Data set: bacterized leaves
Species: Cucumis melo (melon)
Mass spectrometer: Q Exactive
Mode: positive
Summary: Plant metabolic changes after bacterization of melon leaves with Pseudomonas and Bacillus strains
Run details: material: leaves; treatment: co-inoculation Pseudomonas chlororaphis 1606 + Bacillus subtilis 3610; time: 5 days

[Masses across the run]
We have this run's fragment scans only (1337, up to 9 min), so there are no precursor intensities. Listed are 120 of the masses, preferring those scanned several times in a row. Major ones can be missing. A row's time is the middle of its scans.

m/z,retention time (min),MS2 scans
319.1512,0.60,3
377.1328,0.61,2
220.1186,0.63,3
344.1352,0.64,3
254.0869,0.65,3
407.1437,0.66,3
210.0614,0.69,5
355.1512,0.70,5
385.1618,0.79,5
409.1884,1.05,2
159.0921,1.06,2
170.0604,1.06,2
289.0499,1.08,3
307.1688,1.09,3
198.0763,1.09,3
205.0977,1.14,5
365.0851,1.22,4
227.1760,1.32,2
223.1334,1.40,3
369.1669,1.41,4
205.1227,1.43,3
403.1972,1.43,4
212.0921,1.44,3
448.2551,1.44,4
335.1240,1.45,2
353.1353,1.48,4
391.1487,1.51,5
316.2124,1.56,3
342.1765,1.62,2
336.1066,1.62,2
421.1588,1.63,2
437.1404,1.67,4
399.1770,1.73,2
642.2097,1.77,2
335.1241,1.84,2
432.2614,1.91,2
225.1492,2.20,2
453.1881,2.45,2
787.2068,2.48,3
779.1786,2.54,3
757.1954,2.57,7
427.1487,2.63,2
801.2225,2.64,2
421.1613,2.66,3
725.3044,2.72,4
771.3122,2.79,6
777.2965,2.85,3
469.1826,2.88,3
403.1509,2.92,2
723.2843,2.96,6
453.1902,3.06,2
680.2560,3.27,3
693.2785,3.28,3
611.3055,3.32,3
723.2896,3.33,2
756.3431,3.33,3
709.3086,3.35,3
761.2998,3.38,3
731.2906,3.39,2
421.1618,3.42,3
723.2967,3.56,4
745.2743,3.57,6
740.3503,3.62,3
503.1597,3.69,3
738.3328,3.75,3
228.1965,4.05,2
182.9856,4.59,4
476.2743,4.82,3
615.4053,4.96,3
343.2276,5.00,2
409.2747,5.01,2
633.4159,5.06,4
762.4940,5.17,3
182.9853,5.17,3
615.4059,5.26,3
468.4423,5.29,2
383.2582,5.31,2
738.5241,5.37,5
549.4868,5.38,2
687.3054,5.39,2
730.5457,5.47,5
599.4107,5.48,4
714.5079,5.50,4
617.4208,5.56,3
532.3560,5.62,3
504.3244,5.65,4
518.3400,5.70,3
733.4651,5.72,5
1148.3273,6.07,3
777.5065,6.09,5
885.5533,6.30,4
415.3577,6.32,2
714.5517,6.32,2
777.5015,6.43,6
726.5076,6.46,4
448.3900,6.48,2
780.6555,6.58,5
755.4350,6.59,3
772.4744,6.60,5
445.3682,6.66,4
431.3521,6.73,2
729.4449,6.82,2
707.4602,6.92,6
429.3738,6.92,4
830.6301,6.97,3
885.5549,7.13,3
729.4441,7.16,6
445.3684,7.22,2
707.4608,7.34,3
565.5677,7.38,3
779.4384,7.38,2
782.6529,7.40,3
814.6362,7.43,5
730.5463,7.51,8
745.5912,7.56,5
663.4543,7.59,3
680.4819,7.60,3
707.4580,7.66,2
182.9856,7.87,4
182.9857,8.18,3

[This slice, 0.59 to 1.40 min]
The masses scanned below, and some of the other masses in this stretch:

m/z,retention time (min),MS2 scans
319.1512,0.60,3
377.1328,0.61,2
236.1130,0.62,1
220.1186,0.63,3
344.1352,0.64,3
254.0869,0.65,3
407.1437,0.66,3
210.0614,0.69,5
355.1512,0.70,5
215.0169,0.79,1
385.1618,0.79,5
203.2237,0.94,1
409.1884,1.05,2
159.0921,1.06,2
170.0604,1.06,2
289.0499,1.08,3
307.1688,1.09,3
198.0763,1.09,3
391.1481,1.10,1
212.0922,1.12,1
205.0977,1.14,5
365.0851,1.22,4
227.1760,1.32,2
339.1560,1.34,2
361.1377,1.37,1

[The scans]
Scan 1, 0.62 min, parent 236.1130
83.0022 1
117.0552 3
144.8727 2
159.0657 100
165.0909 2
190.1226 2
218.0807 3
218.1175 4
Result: Likely triacetin, CC(=O)OCC(COC(C)=O)OC(C)=O or a close isomer (C9H14O6, [M+NH4]+).
Ranked candidates for C9H14O6 [M+NH4]+:
  41% triacetin, CC(=O)OCC(COC(C)=O)OC(C)=O
  4% 1,1-diacetyloxypropan-2-yl acetate, CC(=O)OC(C)C(OC(C)=O)OC(C)=O
  55% other
Peak assignments:
  m/z 159.0657 C7H11O4+ (loss of C2H7NO2)

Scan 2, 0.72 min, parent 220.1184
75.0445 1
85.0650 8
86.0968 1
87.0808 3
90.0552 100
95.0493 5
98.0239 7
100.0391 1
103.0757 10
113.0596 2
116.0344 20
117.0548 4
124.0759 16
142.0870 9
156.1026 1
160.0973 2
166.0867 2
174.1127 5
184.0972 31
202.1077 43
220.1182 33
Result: Neutral formula C9H17NO5 ([M+H]+); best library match pantothenic acid, SMILES O=C(NCCC(=O)O)C(O)C(C)(C)CO.
Peak assignments:
  m/z 220.1182 C9H18NO5+ precursor
  m/z 202.1077 C9H16NO4+ (loss of H2O)
  m/z 184.0972 C9H14NO3+ (loss of 2 H2O)
  m/z 174.1127 C8H16NO3+ (loss of CH2O2)
  m/z 166.0867 C9H12NO2+ (loss of 3 H2O)
  m/z 160.0973 C7H14NO3+ (loss of C2H4O2)
  m/z 156.1026 C8H14NO2+ (loss of CH2O2 + H2O)
  m/z 142.0870 C7H12NO2+ (loss of C2H6O3)
  m/z 124.0759 C7H10NO+
  m/z 116.0344 C4H6NO3+
  m/z 113.0596 C6H9O2+
  m/z 103.0757 C5H11O2+
  m/z 100.0391 C4H6NO2+
  m/z 98.0239 C4H4NO2+
  m/z 95.0493 C6H7O+
  m/z 90.0552 C3H8NO2+
  m/z 87.0808 C5H11O+
  m/z 86.0968 C5H12N+
  m/z 85.0650 C5H9O+

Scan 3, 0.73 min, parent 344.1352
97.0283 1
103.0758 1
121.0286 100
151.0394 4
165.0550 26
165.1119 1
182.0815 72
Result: The ion is C15H22NO8+.
Peak assignments:
  m/z 182.0815 C9H12NO3+
  m/z 165.0550 C9H9O3+
  m/z 151.0394 C8H7O3+
  m/z 121.0286 C7H5O2+

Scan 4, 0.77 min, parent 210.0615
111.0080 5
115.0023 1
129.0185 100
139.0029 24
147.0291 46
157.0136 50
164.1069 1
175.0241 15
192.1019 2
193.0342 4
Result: [M+NH4]+, C6H8O7, O=C(O)CC(O)(CC(=O)O)C(=O)O, Citric acid [level 2]. Compound class: Organic acids and derivatives / Carboxylic acids and derivatives.
Peak assignments:
  m/z 193.0342 C6H9O7+ (loss of NH3)
  m/z 175.0241 C6H7O6+ (loss of H2O + NH3)
  m/z 157.0136 C6H5O5+ (loss of 2 H2O + NH3)
  m/z 147.0291 C5H7O5+ (loss of CH5NO2)
  m/z 129.0185 C5H5O4+
  m/z 115.0023 C4H3O4+
  m/z 111.0080 C5H3O3+

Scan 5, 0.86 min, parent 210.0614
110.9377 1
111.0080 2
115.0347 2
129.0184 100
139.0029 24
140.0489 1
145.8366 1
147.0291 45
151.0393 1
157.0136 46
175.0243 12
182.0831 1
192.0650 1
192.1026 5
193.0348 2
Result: C6H8O7, seen as [M+NH4]+. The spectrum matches Citric acid, O=C(O)CC(O)(CC(=O)O)C(=O)O (MSI level 2).
Peak assignments:
  m/z 193.0348 C6H9O7+ (loss of NH3)
  m/z 175.0243 C6H7O6+ (loss of H2O + NH3)
  m/z 157.0136 C6H5O5+ (loss of 2 H2O + NH3)
  m/z 147.0291 C5H7O5+ (loss of CH5NO2)
  m/z 129.0184 C5H5O4+
  m/z 111.0080 C5H3O3+

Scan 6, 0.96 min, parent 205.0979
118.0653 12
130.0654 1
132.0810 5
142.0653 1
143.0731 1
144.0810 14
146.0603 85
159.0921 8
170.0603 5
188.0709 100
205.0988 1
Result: [M+H]+, C11H12N2O2, NC(Cc1c[nH]c2ccccc12)C(=O)O, Tryptophan [level 2] Could also be O=C(O)CNCc1c[nH]c2ccccc12.
Peak assignments:
  m/z 205.0988 C11H13N2O2+ precursor
  m/z 188.0709 C11H10NO2+ (loss of NH3)
  m/z 170.0603 C11H8NO+ (loss of H2O + NH3)
  m/z 159.0921 C10H11N2+ (loss of CH2O2)
  m/z 146.0603 C9H8NO+ (loss of C2H5NO)
  m/z 144.0810 C10H10N+ (loss of CH3NO2)
  m/z 142.0653 C10H8N+ (loss of CH5NO2)
  m/z 132.0810 C9H10N+ (loss of C2H3NO2)
  m/z 130.0654 C9H8N+ (loss of C2H5NO2)
  m/z 118.0653 C8H8N+ (loss of C3H5NO2)

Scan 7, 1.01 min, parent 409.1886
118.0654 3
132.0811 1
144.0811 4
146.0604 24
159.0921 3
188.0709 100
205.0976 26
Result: The ion is C22H25N4O4+. Likely class: Indoles and derivatives.
Peak assignments:
  m/z 205.0976 C11H13N2O2+
  m/z 188.0709 C11H10NO2+
  m/z 146.0604 C9H8NO+

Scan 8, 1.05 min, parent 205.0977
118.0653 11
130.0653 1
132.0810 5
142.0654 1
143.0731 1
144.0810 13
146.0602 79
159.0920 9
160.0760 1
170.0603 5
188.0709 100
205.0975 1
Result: [M+H]+ of Tryptophan (C11H12N2O2); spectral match. C(N)(Cc1c[nH]c2ccccc12)C(=O)O Alternative with the same formula: O=C(O)CNCc1c[nH]c2ccccc12. Belongs to Organoheterocyclic compounds > Indoles and derivatives.
Peak assignments:
  m/z 205.0975 C11H13N2O2+ precursor
  m/z 188.0709 C11H10NO2+ (loss of NH3)
  m/z 170.0603 C11H8NO+ (loss of H2O + NH3)
  m/z 160.0760 C10H10NO+ (loss of CH3NO)
  m/z 159.0920 C10H11N2+ (loss of CH2O2)
  m/z 146.0602 C9H8NO+ (loss of C2H5NO)
  m/z 144.0810 C10H10N+ (loss of CH3NO2)
  m/z 142.0654 C10H8N+ (loss of CH5NO2)
  m/z 132.0810 C9H10N+ (loss of C2H3NO2)
  m/z 130.0653 C9H8N+ (loss of C2H5NO2)
  m/z 118.0653 C8H8N+ (loss of C3H5NO2)

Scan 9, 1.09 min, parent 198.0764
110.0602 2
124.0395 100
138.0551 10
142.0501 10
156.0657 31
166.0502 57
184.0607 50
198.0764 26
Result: The ion is C9H12NO4+.
Peak assignments:
  m/z 198.0764 C9H12NO4+ precursor
  m/z 184.0607 C8H10NO4+ (loss of CH2)
  m/z 166.0502 C8H8NO3+ (loss of CH4O)
  m/z 156.0657 C7H10NO3+ (loss of C2H2O)
  m/z 142.0501 C6H8NO3+ (loss of C3H4O)
  m/z 138.0551 C7H8NO2+ (loss of C2H4O2)
  m/z 124.0395 C6H6NO2+ (loss of C3H6O2)

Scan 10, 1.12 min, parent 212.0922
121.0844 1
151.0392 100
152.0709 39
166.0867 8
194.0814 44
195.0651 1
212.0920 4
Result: C10H14NO4+; most likely C10H13NO4 as [M+H]+. No structure assigned.
Ranked candidates for C10H13NO4 [M+H]+:
  20% 2-aminoethyl 4-hydroxy-3-methoxybenzoate, COc1cc(C(=O)OCCN)ccc1O
  11% COc1ccc(O)c(C(=O)OCCN)c1 (in silico)
  69% other
Peak assignments:
  m/z 212.0920 C10H14NO4+ precursor
  m/z 194.0814 C10H12NO3+ (loss of H2O)
  m/z 166.0867 C9H12NO2+ (loss of CH2O2)
  m/z 152.0709 C8H10NO2+ (loss of C2H4O2)
  m/z 151.0392 C8H7O3+ (loss of C2H7NO)

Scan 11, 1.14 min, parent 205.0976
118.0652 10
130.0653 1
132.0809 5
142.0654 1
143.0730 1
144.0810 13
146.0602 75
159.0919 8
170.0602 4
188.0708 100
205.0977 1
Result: Neutral formula C11H12N2O2 ([M+H]+); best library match Tryptophan, SMILES C(c1c[nH]c2ccccc12)C(N)C(=O)O. Alternative with the same formula: O=C(O)CNCc1c[nH]c2ccccc12.
Peak assignments:
  m/z 205.0977 C11H13N2O2+ precursor
  m/z 188.0708 C11H10NO2+ (loss of NH3)
  m/z 170.0602 C11H8NO+ (loss of H2O + NH3)
  m/z 159.0919 C10H11N2+ (loss of CH2O2)
  m/z 146.0602 C9H8NO+ (loss of C2H5NO)
  m/z 144.0810 C10H10N+ (loss of CH3NO2)
  m/z 142.0654 C10H8N+ (loss of CH5NO2)
  m/z 132.0809 C9H10N+ (loss of C2H3NO2)
  m/z 130.0653 C9H8N+ (loss of C2H5NO2)
  m/z 118.0652 C8H8N+ (loss of C3H5NO2)

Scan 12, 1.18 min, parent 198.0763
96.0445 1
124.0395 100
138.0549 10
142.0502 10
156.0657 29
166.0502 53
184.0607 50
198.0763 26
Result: The ion is C9H12NO4+.
Peak assignments:
  m/z 198.0763 C9H12NO4+ precursor
  m/z 184.0607 C8H10NO4+ (loss of CH2)
  m/z 166.0502 C8H8NO3+ (loss of CH4O)
  m/z 156.0657 C7H10NO3+ (loss of C2H2O)
  m/z 142.0502 C6H8NO3+ (loss of C3H4O)
  m/z 138.0549 C7H8NO2+ (loss of C2H4O2)
  m/z 124.0395 C6H6NO2+ (loss of C3H6O2)

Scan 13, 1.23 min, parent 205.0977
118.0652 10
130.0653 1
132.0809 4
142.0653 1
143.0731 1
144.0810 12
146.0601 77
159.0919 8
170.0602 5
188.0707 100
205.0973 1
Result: Neutral formula C11H12N2O2 ([M+H]+); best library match Tryptophan, SMILES NC(Cc1c[nH]c2ccccc12)C(=O)O. Could also be O=C(O)CNCc1c[nH]c2ccccc12.
Peak assignments:
  m/z 205.0973 C11H13N2O2+ precursor
  m/z 188.0707 C11H10NO2+ (loss of NH3)
  m/z 170.0602 C11H8NO+ (loss of H2O + NH3)
  m/z 159.0919 C10H11N2+ (loss of CH2O2)
  m/z 146.0601 C9H8NO+ (loss of C2H5NO)
  m/z 144.0810 C10H10N+ (loss of CH3NO2)
  m/z 142.0653 C10H8N+ (loss of CH5NO2)
  m/z 132.0809 C9H10N+ (loss of C2H3NO2)
  m/z 130.0653 C9H8N+ (loss of C2H5NO2)
  m/z 118.0652 C8H8N+ (loss of C3H5NO2)

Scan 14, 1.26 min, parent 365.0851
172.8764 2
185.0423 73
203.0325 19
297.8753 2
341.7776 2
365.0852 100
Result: The ion is C15H18NaO9+.
Ranked candidates for C15H18O9 [M+Na]+:
  24% Caffeic acid 3-glucoside, O=C(O)C=Cc1ccc(O)c(OC2OC(CO)C(O)C(O)C2O)c1
  6% Glucocaffeic acid, O=C(O)C=Cc1ccc(OC2OC(CO)C(O)C(O)C2O)c(O)c1
  4% O=C(O)C(=Cc1ccc(O)cc1)OC1OC(CO)C(O)C(O)C1O
  3% CC(=O)OC(=O)c1ccccc1OC1OC(CO)C(O)C(O)C1O
  63% other
Peak assignments:
  m/z 365.0852 C15H18NaO9+ precursor
  m/z 203.0325 C9H8NaO4+
  m/z 185.0423 C6H10NaO5+

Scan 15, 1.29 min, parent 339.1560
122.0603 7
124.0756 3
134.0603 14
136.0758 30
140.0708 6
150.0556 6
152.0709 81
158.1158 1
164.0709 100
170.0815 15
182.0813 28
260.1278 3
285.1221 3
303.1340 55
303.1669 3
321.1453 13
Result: The ion is C16H23N2O6+.
Peak assignments:
  m/z 321.1453 C16H21N2O5+ (loss of H2O)
  m/z 303.1340 C16H19N2O4+ (loss of 2 H2O)
  m/z 182.0813 C9H12NO3+
  m/z 170.0815 C8H12NO3+
  m/z 164.0709 C9H10NO2+
  m/z 152.0709 C8H10NO2+
  m/z 150.0556 C8H8NO2+
  m/z 140.0708 C7H10NO2+
  m/z 136.0758 C8H10NO+
  m/z 134.0603 C8H8NO+
  m/z 122.0603 C7H8NO+

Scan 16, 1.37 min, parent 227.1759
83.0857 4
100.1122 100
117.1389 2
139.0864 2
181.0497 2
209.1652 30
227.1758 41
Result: The ion is C12H23N2O2+.
Peak assignments:
  m/z 227.1758 C12H23N2O2+ precursor
  m/z 209.1652 C12H21N2O+ (loss of H2O)
  m/z 100.1122 C6H14N+

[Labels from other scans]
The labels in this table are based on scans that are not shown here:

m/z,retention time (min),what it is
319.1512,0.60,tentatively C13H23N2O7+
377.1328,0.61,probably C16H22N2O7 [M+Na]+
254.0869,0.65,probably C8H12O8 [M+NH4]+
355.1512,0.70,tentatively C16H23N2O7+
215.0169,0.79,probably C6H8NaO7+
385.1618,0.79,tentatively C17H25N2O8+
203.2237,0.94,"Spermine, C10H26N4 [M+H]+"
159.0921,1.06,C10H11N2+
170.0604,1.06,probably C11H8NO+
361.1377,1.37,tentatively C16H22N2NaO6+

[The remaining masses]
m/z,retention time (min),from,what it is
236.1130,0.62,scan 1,"likely triacetin or an isomer, C9H14O6 [M+NH4]+"
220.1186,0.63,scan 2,"putatively pantothenic acid, C9H17NO5 [M+H]+"
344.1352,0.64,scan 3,C15H22NO8+
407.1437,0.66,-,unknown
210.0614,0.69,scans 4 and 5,"putatively Citric acid, C6H8O7 [M+NH4]+"
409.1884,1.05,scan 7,C22H25N4O4+
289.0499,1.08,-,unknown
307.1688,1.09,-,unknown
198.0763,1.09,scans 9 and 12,C9H12NO4+
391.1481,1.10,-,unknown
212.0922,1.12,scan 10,probably C10H13NO4 [M+H]+
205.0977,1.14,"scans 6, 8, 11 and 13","putatively Tryptophan or an isomer, C11H12N2O2 [M+H]+"
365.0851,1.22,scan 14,C15H18NaO9+
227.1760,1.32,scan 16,C12H23N2O2+
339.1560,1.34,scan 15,C16H23N2O6+